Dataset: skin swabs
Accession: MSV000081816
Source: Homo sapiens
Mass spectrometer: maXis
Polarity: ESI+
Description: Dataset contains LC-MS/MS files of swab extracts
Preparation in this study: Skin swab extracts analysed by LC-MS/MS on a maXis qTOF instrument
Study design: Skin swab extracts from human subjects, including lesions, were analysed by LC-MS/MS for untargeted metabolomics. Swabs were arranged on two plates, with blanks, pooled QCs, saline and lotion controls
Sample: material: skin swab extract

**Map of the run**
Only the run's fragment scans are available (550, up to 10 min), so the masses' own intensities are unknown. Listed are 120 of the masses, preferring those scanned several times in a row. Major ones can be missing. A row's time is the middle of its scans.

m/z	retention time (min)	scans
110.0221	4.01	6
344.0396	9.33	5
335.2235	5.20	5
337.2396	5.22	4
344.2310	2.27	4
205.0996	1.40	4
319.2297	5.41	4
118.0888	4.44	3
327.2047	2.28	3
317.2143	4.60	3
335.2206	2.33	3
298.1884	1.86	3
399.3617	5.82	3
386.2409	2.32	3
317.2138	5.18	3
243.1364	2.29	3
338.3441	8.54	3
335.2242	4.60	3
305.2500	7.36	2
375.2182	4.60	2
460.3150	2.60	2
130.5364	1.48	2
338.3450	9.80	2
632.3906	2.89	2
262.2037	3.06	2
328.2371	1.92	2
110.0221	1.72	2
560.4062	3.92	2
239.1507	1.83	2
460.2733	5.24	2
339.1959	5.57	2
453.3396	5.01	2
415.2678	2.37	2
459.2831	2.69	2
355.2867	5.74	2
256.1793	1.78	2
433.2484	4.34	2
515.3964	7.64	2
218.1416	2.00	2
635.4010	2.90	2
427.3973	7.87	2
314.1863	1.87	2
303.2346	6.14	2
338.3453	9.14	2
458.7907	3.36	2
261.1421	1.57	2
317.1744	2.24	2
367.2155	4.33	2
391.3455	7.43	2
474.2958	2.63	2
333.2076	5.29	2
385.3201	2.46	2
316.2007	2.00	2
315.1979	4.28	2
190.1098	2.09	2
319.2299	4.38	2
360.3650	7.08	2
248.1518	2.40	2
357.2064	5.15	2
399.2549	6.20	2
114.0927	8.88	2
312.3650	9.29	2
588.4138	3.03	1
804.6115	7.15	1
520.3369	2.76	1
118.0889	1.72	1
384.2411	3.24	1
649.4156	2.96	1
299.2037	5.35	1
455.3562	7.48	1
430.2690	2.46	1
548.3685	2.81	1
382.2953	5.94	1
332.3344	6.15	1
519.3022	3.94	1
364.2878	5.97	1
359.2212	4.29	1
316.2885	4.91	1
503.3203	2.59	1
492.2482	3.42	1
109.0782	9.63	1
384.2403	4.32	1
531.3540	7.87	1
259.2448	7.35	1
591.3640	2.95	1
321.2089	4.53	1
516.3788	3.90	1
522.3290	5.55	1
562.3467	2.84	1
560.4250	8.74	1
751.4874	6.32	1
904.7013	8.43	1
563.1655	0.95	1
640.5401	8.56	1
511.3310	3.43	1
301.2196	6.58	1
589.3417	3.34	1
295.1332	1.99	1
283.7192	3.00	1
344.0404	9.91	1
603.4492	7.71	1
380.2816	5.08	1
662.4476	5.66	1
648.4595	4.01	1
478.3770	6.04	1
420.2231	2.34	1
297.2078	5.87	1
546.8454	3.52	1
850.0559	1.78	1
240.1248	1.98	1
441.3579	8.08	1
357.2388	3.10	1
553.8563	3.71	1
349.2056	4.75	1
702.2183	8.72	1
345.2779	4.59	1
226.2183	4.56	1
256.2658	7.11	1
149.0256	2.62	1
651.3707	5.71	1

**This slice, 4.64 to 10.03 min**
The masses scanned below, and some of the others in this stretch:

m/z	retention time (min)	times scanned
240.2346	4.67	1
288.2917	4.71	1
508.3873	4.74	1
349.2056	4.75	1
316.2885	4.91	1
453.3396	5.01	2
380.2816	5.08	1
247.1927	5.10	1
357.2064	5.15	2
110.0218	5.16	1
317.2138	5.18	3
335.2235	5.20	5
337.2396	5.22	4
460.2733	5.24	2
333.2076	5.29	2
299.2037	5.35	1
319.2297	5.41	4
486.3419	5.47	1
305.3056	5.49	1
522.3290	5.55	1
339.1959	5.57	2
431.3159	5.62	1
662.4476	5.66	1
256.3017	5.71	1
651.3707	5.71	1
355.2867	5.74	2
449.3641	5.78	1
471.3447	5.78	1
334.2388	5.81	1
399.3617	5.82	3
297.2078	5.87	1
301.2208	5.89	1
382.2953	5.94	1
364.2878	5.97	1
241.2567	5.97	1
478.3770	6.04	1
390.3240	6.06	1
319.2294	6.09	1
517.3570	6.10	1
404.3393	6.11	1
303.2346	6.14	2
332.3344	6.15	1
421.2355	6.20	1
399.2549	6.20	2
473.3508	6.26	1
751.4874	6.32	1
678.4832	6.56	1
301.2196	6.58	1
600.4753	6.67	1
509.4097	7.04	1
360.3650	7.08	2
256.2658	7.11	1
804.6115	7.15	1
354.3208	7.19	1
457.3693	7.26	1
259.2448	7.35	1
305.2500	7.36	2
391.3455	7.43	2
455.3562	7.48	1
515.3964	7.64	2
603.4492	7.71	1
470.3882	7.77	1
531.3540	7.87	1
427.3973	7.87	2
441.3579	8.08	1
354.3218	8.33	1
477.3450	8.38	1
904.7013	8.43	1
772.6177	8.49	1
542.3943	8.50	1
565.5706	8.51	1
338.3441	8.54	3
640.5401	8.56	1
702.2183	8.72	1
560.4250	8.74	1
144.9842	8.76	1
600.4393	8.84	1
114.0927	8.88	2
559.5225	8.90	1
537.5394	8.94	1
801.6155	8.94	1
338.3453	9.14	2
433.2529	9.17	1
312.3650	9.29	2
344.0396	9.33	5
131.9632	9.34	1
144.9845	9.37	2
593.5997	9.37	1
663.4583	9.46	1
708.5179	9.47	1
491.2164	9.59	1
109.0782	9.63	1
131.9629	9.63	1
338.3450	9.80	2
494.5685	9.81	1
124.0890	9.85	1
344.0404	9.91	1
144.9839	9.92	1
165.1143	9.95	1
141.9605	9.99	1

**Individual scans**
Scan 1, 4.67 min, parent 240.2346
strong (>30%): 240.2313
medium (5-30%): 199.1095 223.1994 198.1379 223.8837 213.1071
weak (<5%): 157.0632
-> Ion formula probably C15H30NO+. Possibly formed in the source.

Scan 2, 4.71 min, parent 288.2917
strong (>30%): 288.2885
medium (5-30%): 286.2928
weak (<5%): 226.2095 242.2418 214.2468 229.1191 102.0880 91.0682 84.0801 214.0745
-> Ion formula probably C17H38NO2+. A better scan would help confirm this.

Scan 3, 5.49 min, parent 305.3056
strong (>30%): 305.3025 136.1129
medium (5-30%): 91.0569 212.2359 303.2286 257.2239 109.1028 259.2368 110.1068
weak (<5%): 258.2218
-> No annotation.

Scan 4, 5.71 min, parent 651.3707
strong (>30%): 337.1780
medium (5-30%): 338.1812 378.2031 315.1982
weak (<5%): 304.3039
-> Ion formula C40H52NaO6+; adduct and structure open.
Peak assignments: 315.1982: C20H27O3+

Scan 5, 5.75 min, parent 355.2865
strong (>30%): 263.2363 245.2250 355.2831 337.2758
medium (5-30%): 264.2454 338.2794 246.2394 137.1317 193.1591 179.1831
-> Lipid MG 18:2 (C21H38O4, [M+H]+); chains and positions are not fixed.
Peak assignments: 137.1317: C10H17+; 193.1591: C13H21O+ (loss of C8H18O3); 245.2250: C18H29+; 263.2363: C18H31O+ (loss of C3H8O3); 337.2758: C21H37O3+ (loss of H2O); 355.2831: C21H39O4+ (precursor)

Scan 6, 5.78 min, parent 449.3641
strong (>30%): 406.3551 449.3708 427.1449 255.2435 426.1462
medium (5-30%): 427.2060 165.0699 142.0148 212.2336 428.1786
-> Neutral losses: HNCO to 406.3551.

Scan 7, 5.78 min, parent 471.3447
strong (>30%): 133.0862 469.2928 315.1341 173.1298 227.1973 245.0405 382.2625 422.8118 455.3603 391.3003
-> No annotation.

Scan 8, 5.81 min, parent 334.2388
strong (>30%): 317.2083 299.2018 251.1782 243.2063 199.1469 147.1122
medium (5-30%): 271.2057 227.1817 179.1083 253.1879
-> Ion formula C20H32NO3+; adduct and structure open.
Peak assignments: 179.1083: C11H15O2+ (loss of C9H17NO); 199.1469: C15H19+ (loss of C5H13NO3); 227.1817: C17H23+ (loss of C3H9NO3); 251.1782: C19H23+; 271.2057: C19H27O+ (loss of CH5NO2); 299.2018: C20H27O2+ (loss of H2O + NH3); 317.2083: C20H29O3+ (loss of NH3)

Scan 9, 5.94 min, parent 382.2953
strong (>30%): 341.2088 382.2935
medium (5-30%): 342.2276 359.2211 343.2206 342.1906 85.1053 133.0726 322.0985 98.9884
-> Ion formula probably C20H41NNaO4+. This ion alone may not settle the call. Much of the strong signal is not assigned to this ion.

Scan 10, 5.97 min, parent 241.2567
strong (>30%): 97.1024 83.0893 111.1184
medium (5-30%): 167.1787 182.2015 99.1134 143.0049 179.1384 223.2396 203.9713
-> By mass alone: 111.1184 C8H15+.

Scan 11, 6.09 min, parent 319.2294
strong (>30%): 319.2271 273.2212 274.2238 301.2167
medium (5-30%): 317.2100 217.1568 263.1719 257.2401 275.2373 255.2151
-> Ion formula probably C20H31O3+.
Possible structures for C20H30O3 [M+H]+ (probability): Isosteviol, CC12CCC3C(CCC4C(C)(C(=O)O)CCCC34C)(CC1=O)C2 (24%); not listed (76%)
Peak assignments: 217.1568: C15H21O+ (loss of C5H10O2); 273.2212: C19H29O+ (loss of CH2O2); 275.2373: C19H31O+ (loss of CO2); 301.2167: C20H29O2+ (loss of H2O); 319.2271: C20H31O3+ (precursor)

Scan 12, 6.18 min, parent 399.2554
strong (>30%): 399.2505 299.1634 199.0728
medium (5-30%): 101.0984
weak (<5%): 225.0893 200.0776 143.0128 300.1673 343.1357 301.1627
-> [M+H]+ of C18H39O7P; probably Tri(butoxyethyl)phosphate, CCCCOCCOP(=O)(OCCOCCCC)OCCOCCCC or a near isomer.
Possible structures for C18H39O7P [M+H]+ (probability): Tri(butoxyethyl)phosphate, CCCCOCCOP(=O)(OCCOCCCC)OCCOCCCC (47%); tris[1-(2-methylpropoxy)ethyl] phosphate, CC(C)COC(C)OP(=O)(OC(C)OCC(C)C)OC(C)OCC(C)C (9%); tris(1-propoxypropyl) phosphate, CCCOC(CC)OP(=O)(OC(CC)OCCC)OC(CC)OCCC (5%); not listed (39%)
Peak assignments: 225.0893: C8H18O5P+ (loss of C10H22O2); 299.1634: C12H28O6P+ (loss of C6H12O); 399.2505: C18H40O7P+ (precursor)

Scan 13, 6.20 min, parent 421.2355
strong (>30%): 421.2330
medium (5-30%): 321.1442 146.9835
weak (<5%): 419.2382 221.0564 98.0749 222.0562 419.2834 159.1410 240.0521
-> Comes out with scan 12, and together they fit one molecule, C18H39O7P, as [M+H]+ there and [M+Na]+ here. C18H39O7P, seen as [M+Na]+; assigned to Tri(butoxyethyl)phosphate, CCCCOCCOP(=O)(OCCOCCCC)OCCOCCCC.

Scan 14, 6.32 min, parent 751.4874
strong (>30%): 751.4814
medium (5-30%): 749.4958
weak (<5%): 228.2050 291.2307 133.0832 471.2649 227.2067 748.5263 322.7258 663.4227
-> Ion formula probably C36H72NaO14+. This ion alone may not settle the call.

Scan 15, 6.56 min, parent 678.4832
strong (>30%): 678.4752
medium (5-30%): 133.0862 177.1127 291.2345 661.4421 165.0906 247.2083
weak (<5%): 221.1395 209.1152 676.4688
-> Tentatively CCCCCCCCCc1ccc(OCCOCCOCCOCCOCCOCCOCCOCCOCCOCCO)cc1 (C35H64O11, [M+NH4]+). Likely class: Phenol ethers.
Possible structures for C35H64O11 [M+NH4]+ (probability): CCCCCCCCCc1ccc(OCCOCCOCCOCCOCCOCCOCCOCCOCCOCCO)cc1 (68%); not listed (32%)
Peak assignments: 133.0862: C6H13O3+; 165.0906: C10H13O2+; 177.1127: C8H17O4+; 209.1152: C12H17O3+; 221.1395: C10H21O5+; 247.2083: C17H27O+; 291.2345: C19H31O2+

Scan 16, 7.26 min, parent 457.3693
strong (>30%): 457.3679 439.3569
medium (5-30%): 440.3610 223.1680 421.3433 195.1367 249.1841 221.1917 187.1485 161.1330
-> Ion formula probably C30H49O3+.
Peak assignments: 161.1330: C12H17+; 187.1485: C14H19+; 195.1367: C12H19O2+; 221.1917: C15H25O+; 223.1680: C14H23O2+; 249.1841: C16H25O2+; 421.3433: C30H45O+ (loss of 2 H2O); 439.3569: C30H47O2+ (loss of H2O); 457.3679: C30H49O3+ (precursor)

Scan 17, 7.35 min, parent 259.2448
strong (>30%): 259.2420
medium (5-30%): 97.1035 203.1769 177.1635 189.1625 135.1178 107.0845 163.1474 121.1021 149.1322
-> Ion formula probably C19H31+. A better scan would help confirm this.
Possible structures (probability): 5alpha-Androstan-3beta-ol, CC12CCCC1C1CCC3CC(O)CCC3(C)C1CC2 as [M+H-H2O]+ (7%); CCCC=CC=C(C)C=CC1=C(C)CCCC1(C)C as [M+H]+ (4%); not listed (89%)
Peak assignments: 107.0845: C8H11+ (loss of C11H20); 121.1021: C9H13+ (loss of C10H18); 135.1178: C10H15+ (loss of C9H16); 149.1322: C11H17+ (loss of C8H14); 163.1474: C12H19+ (loss of C7H12); 177.1635: C13H21+ (loss of C6H10); 189.1625: C14H21+ (loss of C5H10); 203.1769: C15H23+ (loss of C4H8); 259.2420: C19H31+ (precursor)

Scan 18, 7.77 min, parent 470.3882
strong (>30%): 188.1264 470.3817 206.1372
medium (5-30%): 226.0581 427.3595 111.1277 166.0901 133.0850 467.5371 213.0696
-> Ion formula probably C27H52NO5+. A better scan would help confirm this.

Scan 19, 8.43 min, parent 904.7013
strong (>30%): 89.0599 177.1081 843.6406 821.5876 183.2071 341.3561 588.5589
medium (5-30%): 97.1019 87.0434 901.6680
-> By mass alone: 97.1019 C7H13+, 89.0599 C4H9O2+, 87.0434 C4H7O2+.

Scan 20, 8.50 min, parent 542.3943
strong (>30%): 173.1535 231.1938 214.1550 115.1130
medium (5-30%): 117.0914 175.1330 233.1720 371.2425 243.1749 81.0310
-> Tentative formulas, best first: C32H52N3O4+ 0.09.

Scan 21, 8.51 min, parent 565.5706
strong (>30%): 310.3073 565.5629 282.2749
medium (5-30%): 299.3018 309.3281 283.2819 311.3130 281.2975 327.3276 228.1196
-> [M+H]+ of C36H72N2O2; probably N-[2-(hexadecanoylamino)ethyl]octadecanamide, CCCCCCCCCCCCCCCCCC(=O)NCCNC(=O)CCCCCCCCCCCCCCC or a near isomer. A better scan would help confirm this.
Peak assignments: 281.2975: C18H37N2+; 299.3018: C18H39N2O+; 309.3281: C20H41N2+; 310.3073: C20H40NO+; 327.3276: C21H43O2+; 565.5629: C36H73N2O2+ (precursor)

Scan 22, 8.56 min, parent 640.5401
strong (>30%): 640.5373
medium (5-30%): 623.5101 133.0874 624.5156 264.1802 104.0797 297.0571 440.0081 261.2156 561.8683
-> Ion formula probably C34H74NO9+. A better scan would help confirm this.

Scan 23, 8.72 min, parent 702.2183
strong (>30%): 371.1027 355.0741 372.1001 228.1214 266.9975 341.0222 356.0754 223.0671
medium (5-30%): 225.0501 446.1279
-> Reads as siloxane background ion. A better scan would help confirm this.

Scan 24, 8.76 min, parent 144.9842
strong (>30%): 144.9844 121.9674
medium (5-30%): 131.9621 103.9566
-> Probably not a sample metabolite as such: chromium adduct ion, CrC2H7NO3+.

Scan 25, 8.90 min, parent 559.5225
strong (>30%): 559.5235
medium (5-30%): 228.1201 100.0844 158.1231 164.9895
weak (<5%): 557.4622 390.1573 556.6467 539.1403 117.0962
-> Ion formula probably C34H68N2NaO2+. This ion alone may not settle the call.

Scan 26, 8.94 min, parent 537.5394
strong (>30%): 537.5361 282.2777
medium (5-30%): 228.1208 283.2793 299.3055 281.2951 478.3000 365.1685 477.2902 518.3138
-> [M+H]+ of C34H68N2O2; a weak lead is N-[2-(hexadecanoylamino)ethyl]hexadecanamide, CCCCCCCCCCCCCCCC(=O)NCCNC(=O)CCCCCCCCCCCCCCC or something close to it. Likely class: Fatty Acyls. A better scan would help confirm this.
Peak assignments: 281.2951: C18H37N2+; 282.2777: C18H36NO+; 299.3055: C18H39N2O+; 537.5361: C34H69N2O2+ (precursor)

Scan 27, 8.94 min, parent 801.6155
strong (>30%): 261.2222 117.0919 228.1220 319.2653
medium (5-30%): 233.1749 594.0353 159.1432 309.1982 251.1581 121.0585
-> No confident match or formula.

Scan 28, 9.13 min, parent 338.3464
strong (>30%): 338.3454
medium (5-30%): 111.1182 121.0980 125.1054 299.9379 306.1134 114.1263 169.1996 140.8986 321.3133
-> By mass alone: 114.1263 C7H16N+, 111.1182 C8H15+.

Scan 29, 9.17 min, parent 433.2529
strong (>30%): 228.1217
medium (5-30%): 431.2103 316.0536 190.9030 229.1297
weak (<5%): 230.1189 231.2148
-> Likely Dexpanthenol, CC(C)(CO)C(O)C(=O)NCCCO (C9H19NO4, [2M+Na]+). This ion alone may not settle the call.
Peak assignments: 230.1189: C14H16NO2+

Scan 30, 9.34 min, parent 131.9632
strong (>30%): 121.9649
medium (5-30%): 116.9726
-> Reads as inorganic or metal-containing ion. A better scan would help confirm this.

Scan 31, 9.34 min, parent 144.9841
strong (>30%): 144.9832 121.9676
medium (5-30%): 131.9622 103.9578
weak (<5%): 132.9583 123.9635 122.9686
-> Probably not a sample metabolite as such: chromium adduct ion, CrC2H7NO3+. A better scan would help confirm this.

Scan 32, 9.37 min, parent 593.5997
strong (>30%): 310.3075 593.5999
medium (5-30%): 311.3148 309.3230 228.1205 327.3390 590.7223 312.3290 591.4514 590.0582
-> Ion formula probably C38H77N2O2+.
Possible structures for C38H76N2O2 [M+H]+ (probability): CCCCCCCCCCCCCCCCCC(=O)NCCNC(=O)CCCCCCCCCCCCCCCCC (48%); not listed (52%)
Peak assignments: 309.3230: C20H41N2+; 310.3075: C20H40NO+; 312.3290: C20H42NO+; 327.3390: C20H43N2O+; 593.5999: C38H77N2O2+ (precursor)

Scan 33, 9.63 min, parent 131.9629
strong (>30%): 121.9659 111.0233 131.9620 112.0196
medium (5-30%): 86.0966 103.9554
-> Reads as inorganic or metal-containing ion. A better scan would help confirm this.

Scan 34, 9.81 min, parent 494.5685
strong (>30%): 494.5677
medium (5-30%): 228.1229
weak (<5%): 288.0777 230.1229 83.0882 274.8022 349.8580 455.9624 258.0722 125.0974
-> Ion formula probably C34H72N+. A better scan would help confirm this.

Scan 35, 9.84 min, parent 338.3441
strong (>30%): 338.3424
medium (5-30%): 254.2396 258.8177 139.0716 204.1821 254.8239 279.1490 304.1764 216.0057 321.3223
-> Ion formula probably C22H44NO+. A better scan would help confirm this.

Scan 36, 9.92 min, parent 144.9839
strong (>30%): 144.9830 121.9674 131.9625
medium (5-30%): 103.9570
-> Probably not a sample metabolite as such: chromium adduct ion, CrC2H7NO3+.

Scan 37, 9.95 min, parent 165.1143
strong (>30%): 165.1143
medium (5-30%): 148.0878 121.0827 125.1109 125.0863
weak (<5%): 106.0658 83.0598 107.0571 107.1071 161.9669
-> C8H13N4+; most likely C8H12N4 as [M+H]+. No structure assigned. A better scan would help confirm this.
Possible structures for C8H12N4 [M+H]+ (probability): 5-ethanimidoyl-2,6-dimethylpyrimidin-4-amine, CC(=N)c1c(C)nc(C)nc1N (7%); N'-(4,6-dimethylpyrimidin-2-yl)ethanimidamide, CC(N)=Nc1nc(C)cc(C)n1 (4%); N-cyclopropyl-4,6-dimethyl-1,3,5-triazin-2-amine, Cc1nc(C)nc(NC2CC2)n1 (3%); not listed (86%)
Peak assignments: 83.0598: C4H7N2+ (loss of C4H6N2); 106.0658: C7H8N+ (loss of CH5N3); 148.0878: C8H10N3+ (loss of NH3); 165.1143: C8H13N4+ (precursor)

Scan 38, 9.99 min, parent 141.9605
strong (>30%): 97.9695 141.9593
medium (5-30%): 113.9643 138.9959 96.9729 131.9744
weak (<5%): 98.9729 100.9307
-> Reads as inorganic or metal-containing ion.

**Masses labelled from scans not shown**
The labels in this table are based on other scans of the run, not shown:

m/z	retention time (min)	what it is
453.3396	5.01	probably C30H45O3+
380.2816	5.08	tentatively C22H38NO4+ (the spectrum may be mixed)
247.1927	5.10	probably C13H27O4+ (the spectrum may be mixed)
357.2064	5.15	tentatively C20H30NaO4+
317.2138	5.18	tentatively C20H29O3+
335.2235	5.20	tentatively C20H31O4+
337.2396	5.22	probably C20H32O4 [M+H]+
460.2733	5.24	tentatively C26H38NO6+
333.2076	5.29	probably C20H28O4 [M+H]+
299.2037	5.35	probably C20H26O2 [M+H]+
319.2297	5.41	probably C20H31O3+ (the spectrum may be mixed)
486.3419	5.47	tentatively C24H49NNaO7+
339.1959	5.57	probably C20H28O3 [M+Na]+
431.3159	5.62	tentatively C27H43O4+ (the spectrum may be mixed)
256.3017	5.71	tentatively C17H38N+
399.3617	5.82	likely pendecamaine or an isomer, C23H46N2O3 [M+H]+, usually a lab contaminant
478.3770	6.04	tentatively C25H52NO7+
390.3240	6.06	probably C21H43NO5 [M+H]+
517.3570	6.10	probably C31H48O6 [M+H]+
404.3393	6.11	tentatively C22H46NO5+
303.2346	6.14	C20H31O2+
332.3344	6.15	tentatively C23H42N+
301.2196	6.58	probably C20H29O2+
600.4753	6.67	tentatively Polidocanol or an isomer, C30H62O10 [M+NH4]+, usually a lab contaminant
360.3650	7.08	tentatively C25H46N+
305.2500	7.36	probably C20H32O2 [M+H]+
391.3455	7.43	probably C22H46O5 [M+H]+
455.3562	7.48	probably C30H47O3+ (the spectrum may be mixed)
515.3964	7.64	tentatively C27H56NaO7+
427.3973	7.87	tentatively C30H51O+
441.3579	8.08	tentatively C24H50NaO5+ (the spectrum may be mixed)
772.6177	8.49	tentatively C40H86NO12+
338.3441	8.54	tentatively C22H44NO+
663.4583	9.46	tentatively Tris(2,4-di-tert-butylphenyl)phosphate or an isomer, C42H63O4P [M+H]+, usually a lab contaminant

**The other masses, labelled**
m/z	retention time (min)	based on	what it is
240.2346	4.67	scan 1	tentatively C15H30NO+
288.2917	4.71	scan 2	tentatively C17H38NO2+
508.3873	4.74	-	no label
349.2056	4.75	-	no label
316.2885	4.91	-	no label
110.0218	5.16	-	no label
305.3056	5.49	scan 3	no label
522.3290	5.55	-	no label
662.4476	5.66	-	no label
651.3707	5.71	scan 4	C40H52NaO6+
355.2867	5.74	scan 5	MG 18:2, C21H38O4 [M+H]+
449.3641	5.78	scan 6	no label
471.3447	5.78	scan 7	no label
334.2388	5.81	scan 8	C20H32NO3+
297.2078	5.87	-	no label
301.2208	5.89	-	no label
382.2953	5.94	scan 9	tentatively C20H41NNaO4+ (the spectrum may be mixed)
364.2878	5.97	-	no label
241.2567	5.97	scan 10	no label
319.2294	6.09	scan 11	tentatively C20H31O3+
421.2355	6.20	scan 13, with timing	probably [M+Na]+ of the molecule that gives 399.2549 (likely Tri(butoxyethyl)phosphate or an isomer), usually a lab contaminant
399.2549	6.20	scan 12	likely Tri(butoxyethyl)phosphate or an isomer, C18H39O7P [M+H]+, usually a lab contaminant
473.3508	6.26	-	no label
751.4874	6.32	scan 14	tentatively C36H72NaO14+
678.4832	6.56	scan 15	tentatively CCCCCCCCCc1ccc(OCCOCCOCCOCCOCCOCCOCCOCCOCCOCCO)cc1, C35H64O11 [M+NH4]+, usually a lab contaminant
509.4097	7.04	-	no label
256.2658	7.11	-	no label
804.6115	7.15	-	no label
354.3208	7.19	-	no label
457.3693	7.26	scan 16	tentatively C30H49O3+
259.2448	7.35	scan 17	tentatively C19H31+
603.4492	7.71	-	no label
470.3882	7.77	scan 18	tentatively C27H52NO5+
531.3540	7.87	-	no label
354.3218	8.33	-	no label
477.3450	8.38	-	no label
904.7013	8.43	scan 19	no label
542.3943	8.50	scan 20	no label
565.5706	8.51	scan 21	likely N-[2-(hexadecanoylamino)ethyl]octadecanamide or an isomer, C36H72N2O2 [M+H]+, usually a lab contaminant
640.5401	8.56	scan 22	tentatively C34H74NO9+
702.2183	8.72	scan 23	probably a siloxane background ion
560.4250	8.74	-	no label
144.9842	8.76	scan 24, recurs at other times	probably a chromium adduct ion (perhaps background, or a peak's tail)
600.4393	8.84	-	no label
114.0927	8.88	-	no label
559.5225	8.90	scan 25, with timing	probably [M+Na]+ of the molecule that gives 537.5394 (tentatively N-[2-(hexadecanoylamino)ethyl]hexadecanamide or an isomer), usually a lab contaminant
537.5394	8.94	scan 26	tentatively N-[2-(hexadecanoylamino)ethyl]hexadecanamide or an isomer, C34H68N2O2 [M+H]+, usually a lab contaminant
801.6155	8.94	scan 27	no label
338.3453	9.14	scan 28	no label
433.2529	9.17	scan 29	likely Dexpanthenol, C9H19NO4 [2M+Na]+
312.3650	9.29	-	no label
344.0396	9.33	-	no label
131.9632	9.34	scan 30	probably an inorganic or metal-containing ion
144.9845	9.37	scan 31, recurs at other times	probably a chromium adduct ion (perhaps background, or a peak's tail)
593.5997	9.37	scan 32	tentatively C38H77N2O2+
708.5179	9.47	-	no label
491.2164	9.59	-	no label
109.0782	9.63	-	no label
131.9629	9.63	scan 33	probably an inorganic or metal-containing ion
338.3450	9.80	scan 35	tentatively C22H44NO+
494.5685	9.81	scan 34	tentatively C34H72N+
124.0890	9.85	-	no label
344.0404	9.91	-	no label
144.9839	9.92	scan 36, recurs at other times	probably a chromium adduct ion (perhaps background, or a peak's tail)
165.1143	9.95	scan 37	probably C8H12N4 [M+H]+
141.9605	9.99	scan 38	probably an inorganic or metal-containing ion

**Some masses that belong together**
- At 6.20 min, 2 masses probably come from one molecule, likely Tri(butoxyethyl)phosphate or an isomer (C18H39O7P), usually a lab contaminant: 399.2549 [M+H]+ and 421.2355 [M+Na]+.
- At 8.94 min, 2 masses probably come from one molecule, tentatively N-[2-(hexadecanoylamino)ethyl]hexadecanamide or an isomer (C34H68N2O2), usually a lab contaminant: 537.5394 [M+H]+ and 559.5225 [M+Na]+.